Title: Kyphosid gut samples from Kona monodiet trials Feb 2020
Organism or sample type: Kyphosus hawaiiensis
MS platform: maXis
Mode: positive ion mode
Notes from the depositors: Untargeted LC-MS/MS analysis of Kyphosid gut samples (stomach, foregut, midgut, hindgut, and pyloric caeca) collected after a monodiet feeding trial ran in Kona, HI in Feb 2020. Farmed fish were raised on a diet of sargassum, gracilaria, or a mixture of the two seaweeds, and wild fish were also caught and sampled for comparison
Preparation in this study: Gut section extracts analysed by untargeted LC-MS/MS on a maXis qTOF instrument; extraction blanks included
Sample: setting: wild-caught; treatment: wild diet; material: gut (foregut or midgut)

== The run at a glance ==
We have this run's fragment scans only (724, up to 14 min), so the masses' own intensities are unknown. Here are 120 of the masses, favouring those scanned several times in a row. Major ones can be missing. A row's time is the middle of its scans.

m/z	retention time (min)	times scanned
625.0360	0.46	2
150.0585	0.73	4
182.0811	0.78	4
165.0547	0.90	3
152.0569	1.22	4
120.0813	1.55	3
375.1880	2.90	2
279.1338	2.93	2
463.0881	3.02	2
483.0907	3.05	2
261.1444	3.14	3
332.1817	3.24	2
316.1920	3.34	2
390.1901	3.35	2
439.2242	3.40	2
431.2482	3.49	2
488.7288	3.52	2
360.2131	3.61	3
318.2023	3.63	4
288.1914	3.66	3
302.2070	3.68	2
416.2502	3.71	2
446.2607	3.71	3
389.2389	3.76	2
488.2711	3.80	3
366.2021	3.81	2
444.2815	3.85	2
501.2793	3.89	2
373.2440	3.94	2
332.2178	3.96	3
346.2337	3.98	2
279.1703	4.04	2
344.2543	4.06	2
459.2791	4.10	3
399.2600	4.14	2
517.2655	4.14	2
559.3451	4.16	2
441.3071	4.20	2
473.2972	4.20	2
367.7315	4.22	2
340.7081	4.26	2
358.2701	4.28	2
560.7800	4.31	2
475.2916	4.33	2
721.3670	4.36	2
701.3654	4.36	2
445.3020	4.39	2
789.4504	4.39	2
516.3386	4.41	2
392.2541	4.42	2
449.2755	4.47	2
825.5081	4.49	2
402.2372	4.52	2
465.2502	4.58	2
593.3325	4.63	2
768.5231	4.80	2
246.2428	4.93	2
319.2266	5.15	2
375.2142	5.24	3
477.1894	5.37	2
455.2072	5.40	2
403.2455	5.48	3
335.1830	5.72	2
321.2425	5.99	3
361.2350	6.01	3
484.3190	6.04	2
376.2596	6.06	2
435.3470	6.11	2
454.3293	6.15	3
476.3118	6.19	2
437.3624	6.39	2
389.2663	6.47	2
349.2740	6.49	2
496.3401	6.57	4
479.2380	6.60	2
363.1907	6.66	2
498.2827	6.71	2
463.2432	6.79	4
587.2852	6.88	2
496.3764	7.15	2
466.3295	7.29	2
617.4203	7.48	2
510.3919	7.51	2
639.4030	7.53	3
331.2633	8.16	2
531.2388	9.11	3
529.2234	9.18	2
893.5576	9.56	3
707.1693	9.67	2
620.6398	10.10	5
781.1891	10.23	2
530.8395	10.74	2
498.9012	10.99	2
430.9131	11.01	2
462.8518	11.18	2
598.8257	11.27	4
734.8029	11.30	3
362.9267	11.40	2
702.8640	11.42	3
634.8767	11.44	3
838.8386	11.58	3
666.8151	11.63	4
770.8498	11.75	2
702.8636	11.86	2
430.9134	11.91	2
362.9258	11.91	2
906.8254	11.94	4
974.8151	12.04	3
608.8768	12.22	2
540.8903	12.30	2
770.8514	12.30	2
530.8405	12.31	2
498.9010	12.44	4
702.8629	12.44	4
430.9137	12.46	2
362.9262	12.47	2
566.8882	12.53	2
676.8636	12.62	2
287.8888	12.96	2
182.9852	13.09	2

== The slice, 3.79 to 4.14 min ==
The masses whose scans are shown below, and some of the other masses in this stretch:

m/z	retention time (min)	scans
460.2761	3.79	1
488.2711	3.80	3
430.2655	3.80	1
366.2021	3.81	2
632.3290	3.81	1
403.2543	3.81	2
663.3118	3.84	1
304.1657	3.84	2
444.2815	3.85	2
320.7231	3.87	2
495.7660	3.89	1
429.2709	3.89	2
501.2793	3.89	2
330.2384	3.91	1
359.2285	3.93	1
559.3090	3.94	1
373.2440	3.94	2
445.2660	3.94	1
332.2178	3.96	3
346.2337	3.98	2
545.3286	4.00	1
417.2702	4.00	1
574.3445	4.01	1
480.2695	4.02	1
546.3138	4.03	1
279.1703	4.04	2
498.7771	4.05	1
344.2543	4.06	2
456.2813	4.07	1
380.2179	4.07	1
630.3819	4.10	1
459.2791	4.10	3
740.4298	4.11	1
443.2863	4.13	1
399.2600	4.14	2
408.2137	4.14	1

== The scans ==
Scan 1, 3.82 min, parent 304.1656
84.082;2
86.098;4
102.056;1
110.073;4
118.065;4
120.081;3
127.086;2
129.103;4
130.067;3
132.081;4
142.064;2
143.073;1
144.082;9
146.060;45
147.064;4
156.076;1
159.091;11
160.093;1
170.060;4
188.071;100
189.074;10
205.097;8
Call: [M+H]+ of C16H21N3O3; a weak lead is Val-trp, CC(C)C(N)C(=O)NC(Cc1c[nH]c2ccccc12)C(=O)O or something close to it. Class: Carboxylic acids and derivatives.
Fragment ions:
  205.097 C11H13N2O2+ (loss of C5H9NO)
  188.071 C11H10NO2+
  159.091 C10H11N2+
  146.060 C9H8NO+
  144.082 C10H10N+
  129.103 C6H13N2O+
  118.065 C8H8N+
  86.098 C5H12N+

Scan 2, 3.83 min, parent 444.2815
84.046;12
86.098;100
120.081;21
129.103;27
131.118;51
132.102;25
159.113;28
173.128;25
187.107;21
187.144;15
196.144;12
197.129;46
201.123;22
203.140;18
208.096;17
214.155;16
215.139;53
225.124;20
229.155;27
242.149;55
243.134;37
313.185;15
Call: Tentative composition C20H38N5O6+. This ion alone may not settle the call.
Fragment ions:
  243.134 C11H19N2O4+
  229.155 C11H21N2O3+
  225.124 C11H17N2O3+
  203.140 C9H19N2O3+
  197.129 C10H17N2O2+
  187.144 C9H19N2O2+
  173.128 C8H17N2O2+
  159.113 C7H15N2O2+
  132.102 C6H14NO2+
  131.118 C6H15N2O+
  129.103 C6H13N2O+
  120.081 C8H10N+
  86.098 C5H12N+
  84.046 C4H6NO+

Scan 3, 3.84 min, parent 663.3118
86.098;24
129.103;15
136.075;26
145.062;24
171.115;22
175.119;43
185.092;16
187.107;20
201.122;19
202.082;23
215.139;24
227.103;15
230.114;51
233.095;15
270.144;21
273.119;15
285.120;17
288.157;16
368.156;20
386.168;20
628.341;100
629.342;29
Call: No confident formula. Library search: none.

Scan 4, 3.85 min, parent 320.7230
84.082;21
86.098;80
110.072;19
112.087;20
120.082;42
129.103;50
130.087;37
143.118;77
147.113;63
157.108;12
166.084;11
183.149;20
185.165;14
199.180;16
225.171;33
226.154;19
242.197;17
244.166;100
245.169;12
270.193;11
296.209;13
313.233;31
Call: By mass alone: 112.087 C5H10N3+. No confident formula. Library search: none.

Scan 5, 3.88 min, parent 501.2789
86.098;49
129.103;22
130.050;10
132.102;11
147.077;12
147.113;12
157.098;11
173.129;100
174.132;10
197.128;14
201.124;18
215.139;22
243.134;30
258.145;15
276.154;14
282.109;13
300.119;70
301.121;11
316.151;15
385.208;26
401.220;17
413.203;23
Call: By mass alone: 173.129 C8H17N2O2+, 157.098 C7H13N2O2+, 147.077 C5H11N2O3+, 130.050 C5H8NO3+. No confident formula. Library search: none.

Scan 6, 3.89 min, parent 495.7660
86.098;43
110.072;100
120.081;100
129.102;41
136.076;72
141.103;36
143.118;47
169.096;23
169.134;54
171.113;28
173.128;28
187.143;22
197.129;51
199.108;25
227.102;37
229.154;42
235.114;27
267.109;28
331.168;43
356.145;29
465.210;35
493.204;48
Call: By mass alone: 171.113 C8H15N2O2+, 169.134 C9H17N2O+, 141.103 C7H13N2O+, 136.076 C8H10NO+, 129.102 C6H13N2O+, 120.081 C8H10N+, 110.072 C5H8N3+. Often a marker: 136.076 (tyrosine immonium), 120.081 (phenylalanine immonium), 110.072 (histidine immonium); isomers are possible. No confident formula. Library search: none.

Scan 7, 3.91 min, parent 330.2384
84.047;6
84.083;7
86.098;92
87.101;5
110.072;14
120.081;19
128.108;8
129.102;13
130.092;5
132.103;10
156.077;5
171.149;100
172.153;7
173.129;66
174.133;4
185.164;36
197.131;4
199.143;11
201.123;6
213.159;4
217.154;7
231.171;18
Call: C16H32N3O4+; most likely C16H31N3O4 as [M+H]+. No structure assigned. This scan alone may not settle the call.
Fragment ions:
  231.171 C11H23N2O3+ (loss of C5H9NO)
  201.123 C9H17N2O3+
  185.164 C10H21N2O+
  173.129 C8H17N2O2+
  171.149 C9H19N2O+
  156.077 C6H10N3O2+
  132.103 C6H14NO2+
  129.102 C6H13N2O+
  128.108 C7H14NO+
  120.081 C8H10N+
  110.072 C5H8N3+

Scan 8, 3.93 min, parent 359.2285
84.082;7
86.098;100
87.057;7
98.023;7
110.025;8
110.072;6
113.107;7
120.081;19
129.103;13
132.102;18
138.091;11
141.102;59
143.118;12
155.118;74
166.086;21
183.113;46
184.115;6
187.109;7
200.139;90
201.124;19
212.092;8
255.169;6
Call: The ion is C16H31N4O5+. Class: Polypeptides.
Fragment ions:
  212.092 C10H14NO4+
  201.124 C9H17N2O3+
  200.139 C9H18N3O2+
  187.109 C8H15N2O3+
  183.113 C9H15N2O2+
  166.086 C9H12NO2+
  155.118 C8H15N2O+
  143.118 C7H15N2O+
  141.102 C7H13N2O+
  138.091 C8H12NO+
  132.102 C6H14NO2+
  129.103 C6H13N2O+
  120.081 C8H10N+
  113.107 C6H13N2+
  110.072 C5H8N3+
  110.025 C5H4NO2+
  98.023 C4H4NO2+
  84.082 C5H10N+

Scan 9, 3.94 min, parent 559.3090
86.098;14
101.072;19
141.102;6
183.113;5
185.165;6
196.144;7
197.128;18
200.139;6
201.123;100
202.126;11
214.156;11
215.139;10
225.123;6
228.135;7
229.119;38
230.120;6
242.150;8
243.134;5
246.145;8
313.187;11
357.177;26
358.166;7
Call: C24H43N6O9+; most likely C24H42N6O9 as [M+H]+. No structure assigned.
Fragment ions:
  246.145 C10H20N3O4+
  243.134 C11H19N2O4+
  242.150 C11H20N3O3+
  229.119 C10H17N2O4+
  228.135 C10H18N3O3+
  215.139 C10H19N2O3+
  214.156 C10H20N3O2+
  201.123 C9H17N2O3+
  200.139 C9H18N3O2+
  197.128 C8H15N5O+•
  196.144 C10H18N3O+
  185.165 C10H21N2O+
  183.113 C9H15N2O2+
  141.102 C7H13N2O+
  101.072 C4H9N2O+

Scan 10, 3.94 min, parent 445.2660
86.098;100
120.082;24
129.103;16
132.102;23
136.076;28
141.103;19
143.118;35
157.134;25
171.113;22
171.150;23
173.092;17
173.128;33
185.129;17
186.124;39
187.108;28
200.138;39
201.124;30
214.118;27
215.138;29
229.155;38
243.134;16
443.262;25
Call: C20H37N4O7+; most likely C20H36N4O7 as [M+H]+. No structure assigned. This scan alone may not settle the call.
Fragment ions:
  243.134 C11H19N2O4+
  229.155 C11H21N2O3+
  201.124 C9H17N2O3+
  187.108 C8H15N2O3+
  186.124 C8H16N3O2+
  185.129 C9H17N2O2+
  173.128 C8H17N2O2+
  173.092 C7H13N2O3+
  171.150 C9H19N2O+
  171.113 C8H15N2O2+
  157.134 C8H17N2O+
  143.118 C7H15N2O+
  141.103 C7H13N2O+
  136.076 C8H10NO+
  132.102 C6H14NO2+
  129.103 C6H13N2O+
  120.082 C8H10N+
  86.098 C5H12N+

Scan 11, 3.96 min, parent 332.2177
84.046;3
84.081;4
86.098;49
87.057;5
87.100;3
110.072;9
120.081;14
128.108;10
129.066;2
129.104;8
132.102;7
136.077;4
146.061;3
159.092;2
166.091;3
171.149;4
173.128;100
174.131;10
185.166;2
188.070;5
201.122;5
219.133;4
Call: C15H30N3O5+; most likely C15H29N3O5 as [M+H]+. No structure assigned. Class: Carboxylic acids and derivatives.
Ranked candidates for C15H29N3O5 [M+H]+:
  Ser-Ile-Ile, CCC(C)C(NC(=O)C(NC(=O)C(N)CO)C(C)CC)C(=O)O (16%)
  Ser-Ile-Leu, CCC(C)C(NC(=O)C(N)CO)C(=O)NC(CC(C)C)C(=O)O (10%)
  Ser-Leu-Leu, CC(C)CC(NC(=O)C(CC(C)C)NC(=O)C(N)CO)C(=O)O (4%)
  Ser-Leu-Ile, CCC(C)C(NC(=O)C(CC(C)C)NC(=O)C(N)CO)C(=O)O (4%)
  none of these (66%)
Fragment ions:
  173.128 C8H17N2O2+
  132.102 C6H14NO2+
  128.108 C7H14NO+
  120.081 C8H10N+
  110.072 C5H8N3+
  86.098 C5H12N+

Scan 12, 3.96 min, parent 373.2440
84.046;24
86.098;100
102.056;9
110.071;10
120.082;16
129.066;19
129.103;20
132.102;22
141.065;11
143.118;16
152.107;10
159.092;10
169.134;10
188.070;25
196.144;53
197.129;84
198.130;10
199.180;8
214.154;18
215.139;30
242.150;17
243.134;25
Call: C17H33N4O5+; most likely C17H32N4O5 as [M+H]+. No structure assigned.
Fragment ions:
  243.134 C11H19N2O4+
  242.150 C11H20N3O3+
  215.139 C10H19N2O3+
  197.129 C10H17N2O2+
  196.144 C10H18N3O+
  188.070 C9H8N4O+•
  169.134 C9H17N2O+
  159.092 C10H11N2+
  152.107 C9H14NO+
  143.118 C7H15N2O+
  132.102 C6H14NO2+
  129.103 C6H13N2O+
  129.066 C5H9N2O2+
  120.082 C8H10N+
  110.071 C5H8N3+
  102.056 C4H8NO2+
  84.046 C4H6NO+

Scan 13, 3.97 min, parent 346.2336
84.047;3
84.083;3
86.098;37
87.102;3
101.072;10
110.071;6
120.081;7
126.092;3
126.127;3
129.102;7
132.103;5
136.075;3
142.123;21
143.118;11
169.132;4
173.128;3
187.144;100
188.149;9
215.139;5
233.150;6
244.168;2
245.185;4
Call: C16H32N3O5+; most likely C16H31N3O5 as [M+H]+. No structure assigned. Class: Polypeptides.
Ranked candidates for C16H31N3O5 [M+H]+:
  Thr-Ile-Leu, CCC(C)C(NC(=O)C(N)C(C)O)C(=O)NC(CC(C)C)C(=O)O (10%)
  Thr-Ile-Ile, CCC(C)C(NC(=O)C(NC(=O)C(N)C(C)O)C(C)CC)C(=O)O (8%)
  Thr-Leu-Ile, CCC(C)C(NC(=O)C(CC(C)C)NC(=O)C(N)C(C)O)C(=O)O (5%)
  Thr-Leu-Leu, CC(C)CC(NC(=O)C(CC(C)C)NC(=O)C(N)C(C)O)C(=O)O (4%)
  none of these (73%)
Fragment ions:
  233.150 C10H21N2O4+
  215.139 C10H19N2O3+
  187.144 C9H19N2O2+
  143.118 C7H15N2O+
  142.123 C8H16NO+
  132.103 C6H14NO2+
  129.102 C6H13N2O+
  120.081 C8H10N+
  110.071 C5H8N3+
  101.072 C4H9N2O+

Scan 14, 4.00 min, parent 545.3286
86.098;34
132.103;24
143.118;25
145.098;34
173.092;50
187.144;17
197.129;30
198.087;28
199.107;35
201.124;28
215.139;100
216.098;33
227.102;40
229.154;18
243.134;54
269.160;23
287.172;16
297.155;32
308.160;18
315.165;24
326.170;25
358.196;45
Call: By mass alone: 145.098 C6H13N2O2+, 143.118 C7H15N2O+, 132.103 C6H14NO2+. No confident formula. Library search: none.

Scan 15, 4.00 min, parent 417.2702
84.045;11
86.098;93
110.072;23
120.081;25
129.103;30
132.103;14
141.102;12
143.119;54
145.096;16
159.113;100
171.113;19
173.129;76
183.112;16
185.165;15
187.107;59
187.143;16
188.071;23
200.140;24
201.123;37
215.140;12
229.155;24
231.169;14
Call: By mass alone: 173.129 C8H17N2O2+, 171.113 C8H15N2O2+, 143.119 C7H15N2O+, 132.103 C6H14NO2+, 129.103 C6H13N2O+, 120.081 C8H10N+, 110.072 C5H8N3+. Often a marker: 120.081 (phenylalanine immonium), 110.072 (histidine immonium); isomers are possible. No confident formula. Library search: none.

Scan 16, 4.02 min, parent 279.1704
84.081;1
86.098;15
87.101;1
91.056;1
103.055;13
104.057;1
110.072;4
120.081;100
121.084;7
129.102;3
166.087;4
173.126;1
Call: [M+H]+ of C15H22N2O3; a weak lead is H-Phe-Leu-OH, CC(C)CC(NC(=O)C(N)Cc1ccccc1)C(=O)O or something close to it. Class: Carboxylic acids and derivatives.
Fragment ions:
  120.081 C8H10N+
  103.055 C8H7+

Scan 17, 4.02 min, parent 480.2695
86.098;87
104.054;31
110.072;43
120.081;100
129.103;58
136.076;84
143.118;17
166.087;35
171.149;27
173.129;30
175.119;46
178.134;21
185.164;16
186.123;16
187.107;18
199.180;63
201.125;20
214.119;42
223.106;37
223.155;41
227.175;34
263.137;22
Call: By mass alone: 173.129 C8H17N2O2+, 171.149 C9H19N2O+, 143.118 C7H15N2O+, 136.076 C8H10NO+, 129.103 C6H13N2O+, 120.081 C8H10N+, 110.072 C5H8N3+. Often a marker: 136.076 (tyrosine immonium), 120.081 (phenylalanine immonium), 110.072 (histidine immonium); isomers are possible. No confident formula. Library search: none.

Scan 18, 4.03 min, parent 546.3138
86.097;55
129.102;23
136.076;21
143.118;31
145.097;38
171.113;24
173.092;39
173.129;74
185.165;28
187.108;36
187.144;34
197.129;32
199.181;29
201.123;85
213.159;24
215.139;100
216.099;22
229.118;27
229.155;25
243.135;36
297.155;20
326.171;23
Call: By mass alone: 173.129 C8H17N2O2+, 173.092 C7H13N2O3+, 171.113 C8H15N2O2+, 145.097 C6H13N2O2+, 143.118 C7H15N2O+, 136.076 C8H10NO+, 129.102 C6H13N2O+. Often a marker: 136.076 (tyrosine immonium); isomers are possible. No confident formula. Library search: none.

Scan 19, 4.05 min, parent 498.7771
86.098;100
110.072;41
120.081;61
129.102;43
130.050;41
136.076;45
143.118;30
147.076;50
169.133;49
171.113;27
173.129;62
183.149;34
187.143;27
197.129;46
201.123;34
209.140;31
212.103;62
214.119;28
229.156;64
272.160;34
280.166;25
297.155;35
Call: By mass alone: 173.129 C8H17N2O2+, 171.113 C8H15N2O2+, 147.076 C5H11N2O3+, 143.118 C7H15N2O+, 136.076 C8H10NO+, 130.050 C5H8NO3+, 129.102 C6H13N2O+, 120.081 C8H10N+. Often a marker: 136.076 (tyrosine immonium), 120.081 (phenylalanine immonium); isomers are possible. No confident formula. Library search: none.

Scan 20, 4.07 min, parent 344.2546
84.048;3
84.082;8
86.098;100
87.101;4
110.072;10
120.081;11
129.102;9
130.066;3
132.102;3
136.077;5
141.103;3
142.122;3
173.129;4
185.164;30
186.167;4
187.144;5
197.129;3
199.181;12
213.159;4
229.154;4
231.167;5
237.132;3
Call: [M+H]+ of C17H33N3O4; a weak lead is Leu-Ile-Val, CCC(C)C(NC(=O)C(N)CC(C)C)C(=O)NC(C(=O)O)C(C)C or something close to it. This scan alone may not settle the call.
Fragment ions:
  199.181 C11H23N2O+
  187.144 C9H19N2O2+
  173.129 C8H17N2O2+
  136.077 C8H10NO+
  129.102 C6H13N2O+
  120.081 C8H10N+
  110.072 C5H8N3+
  86.098 C5H12N+

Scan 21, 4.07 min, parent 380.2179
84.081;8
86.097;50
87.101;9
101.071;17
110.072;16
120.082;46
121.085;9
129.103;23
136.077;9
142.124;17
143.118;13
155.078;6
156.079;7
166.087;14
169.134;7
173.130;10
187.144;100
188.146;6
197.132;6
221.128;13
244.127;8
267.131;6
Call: [M+H]+ of C19H29N3O5; a weak lead is Thr-Leu-Phe, CC(C)CC(NC(=O)C(N)C(C)O)C(=O)NC(Cc1ccccc1)C(=O)O or something close to it. Class: Polypeptides.
Ranked candidates for C19H29N3O5 [M+H]+:
  Thr-Leu-Phe, CC(C)CC(NC(=O)C(N)C(C)O)C(=O)NC(Cc1ccccc1)C(=O)O (9%)
  Thr-Phe-Leu, CC(C)CC(NC(=O)C(Cc1ccccc1)NC(=O)C(N)C(C)O)C(=O)O (6%)
  Thr-Phe-Ile, CCC(C)C(NC(=O)C(Cc1ccccc1)NC(=O)C(N)C(C)O)C(=O)O (4%)
  Thr-Ile-Phe, CCC(C)C(NC(=O)C(N)C(C)O)C(=O)NC(Cc1ccccc1)C(=O)O (4%)
  none of these (77%)
Fragment ions:
  187.144 C9H19N2O2+
  169.134 C9H17N2O+
  166.087 C9H12NO2+
  143.118 C7H15N2O+
  142.124 C8H16NO+
  136.077 C8H10NO+
  129.103 C6H13N2O+
  120.082 C8H10N+
  110.072 C5H8N3+
  101.071 C4H9N2O+
  86.097 C5H12N+
  84.081 C5H10N+

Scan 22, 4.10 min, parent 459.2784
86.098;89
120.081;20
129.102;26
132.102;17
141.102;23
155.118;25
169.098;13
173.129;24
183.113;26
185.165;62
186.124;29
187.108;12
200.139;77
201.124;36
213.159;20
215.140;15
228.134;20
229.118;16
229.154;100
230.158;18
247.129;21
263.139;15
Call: By mass alone: 173.129 C8H17N2O2+, 169.098 C8H13N2O2+, 155.118 C8H15N2O+, 141.102 C7H13N2O+, 132.102 C6H14NO2+, 129.102 C6H13N2O+. No confident formula. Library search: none.

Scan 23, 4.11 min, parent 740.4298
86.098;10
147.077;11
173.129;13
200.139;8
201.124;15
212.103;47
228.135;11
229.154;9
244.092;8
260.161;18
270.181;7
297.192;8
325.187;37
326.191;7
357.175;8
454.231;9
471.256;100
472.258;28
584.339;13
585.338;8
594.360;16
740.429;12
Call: C33H58N9O10+; most likely C33H57N9O10 as [M+H]+. No structure assigned. Class: Polypeptides.
Fragment ions:
  740.429 C33H58N9O10+ (precursor)
  594.360 C23H48N9O9+
  584.339 C21H46N9O10+
  454.231 C20H32N5O7+
  297.192 C13H29O7+
  270.181 C13H24N3O3+
  260.161 C11H22N3O4+
  228.135 C10H18N3O3+
  212.103 C9H14N3O3+
  201.124 C9H17N2O3+
  200.139 C9H18N3O2+
  173.129 C8H17N2O2+
  147.077 C5H11N2O3+
  86.098 C5H12N+

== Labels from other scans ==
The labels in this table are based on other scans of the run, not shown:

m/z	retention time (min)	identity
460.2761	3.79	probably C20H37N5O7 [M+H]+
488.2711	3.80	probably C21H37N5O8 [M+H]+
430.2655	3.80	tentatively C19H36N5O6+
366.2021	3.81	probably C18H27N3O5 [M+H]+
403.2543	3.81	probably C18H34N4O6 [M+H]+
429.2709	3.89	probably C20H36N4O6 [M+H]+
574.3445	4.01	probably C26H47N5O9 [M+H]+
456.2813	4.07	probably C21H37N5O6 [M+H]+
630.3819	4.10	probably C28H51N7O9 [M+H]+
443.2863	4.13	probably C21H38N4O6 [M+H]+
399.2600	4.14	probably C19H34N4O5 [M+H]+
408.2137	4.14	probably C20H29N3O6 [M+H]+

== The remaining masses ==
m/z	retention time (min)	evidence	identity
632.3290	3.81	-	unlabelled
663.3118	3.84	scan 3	unlabelled
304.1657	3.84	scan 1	tentatively Val-trp or an isomer, C16H21N3O3 [M+H]+
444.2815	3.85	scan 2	tentatively C20H38N5O6+
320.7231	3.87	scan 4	unlabelled
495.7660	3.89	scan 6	unlabelled
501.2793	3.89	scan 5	unlabelled
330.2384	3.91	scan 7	probably C16H31N3O4 [M+H]+
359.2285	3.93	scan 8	C16H31N4O5+
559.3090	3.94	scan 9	probably C24H42N6O9 [M+H]+
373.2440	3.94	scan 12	probably C17H32N4O5 [M+H]+
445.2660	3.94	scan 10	probably C20H36N4O7 [M+H]+
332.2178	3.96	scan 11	probably C15H29N3O5 [M+H]+
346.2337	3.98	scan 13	probably C16H31N3O5 [M+H]+
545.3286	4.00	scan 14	unlabelled
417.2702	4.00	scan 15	unlabelled
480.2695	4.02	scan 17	unlabelled
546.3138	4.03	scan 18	unlabelled
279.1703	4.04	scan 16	tentatively H-Phe-Leu-OH or an isomer, C15H22N2O3 [M+H]+
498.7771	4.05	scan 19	unlabelled
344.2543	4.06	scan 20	tentatively Leu-Ile-Val or an isomer, C17H33N3O4 [M+H]+
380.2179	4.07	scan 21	tentatively Thr-Leu-Phe or an isomer, C19H29N3O5 [M+H]+
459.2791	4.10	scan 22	unlabelled
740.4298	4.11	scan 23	probably C33H57N9O10 [M+H]+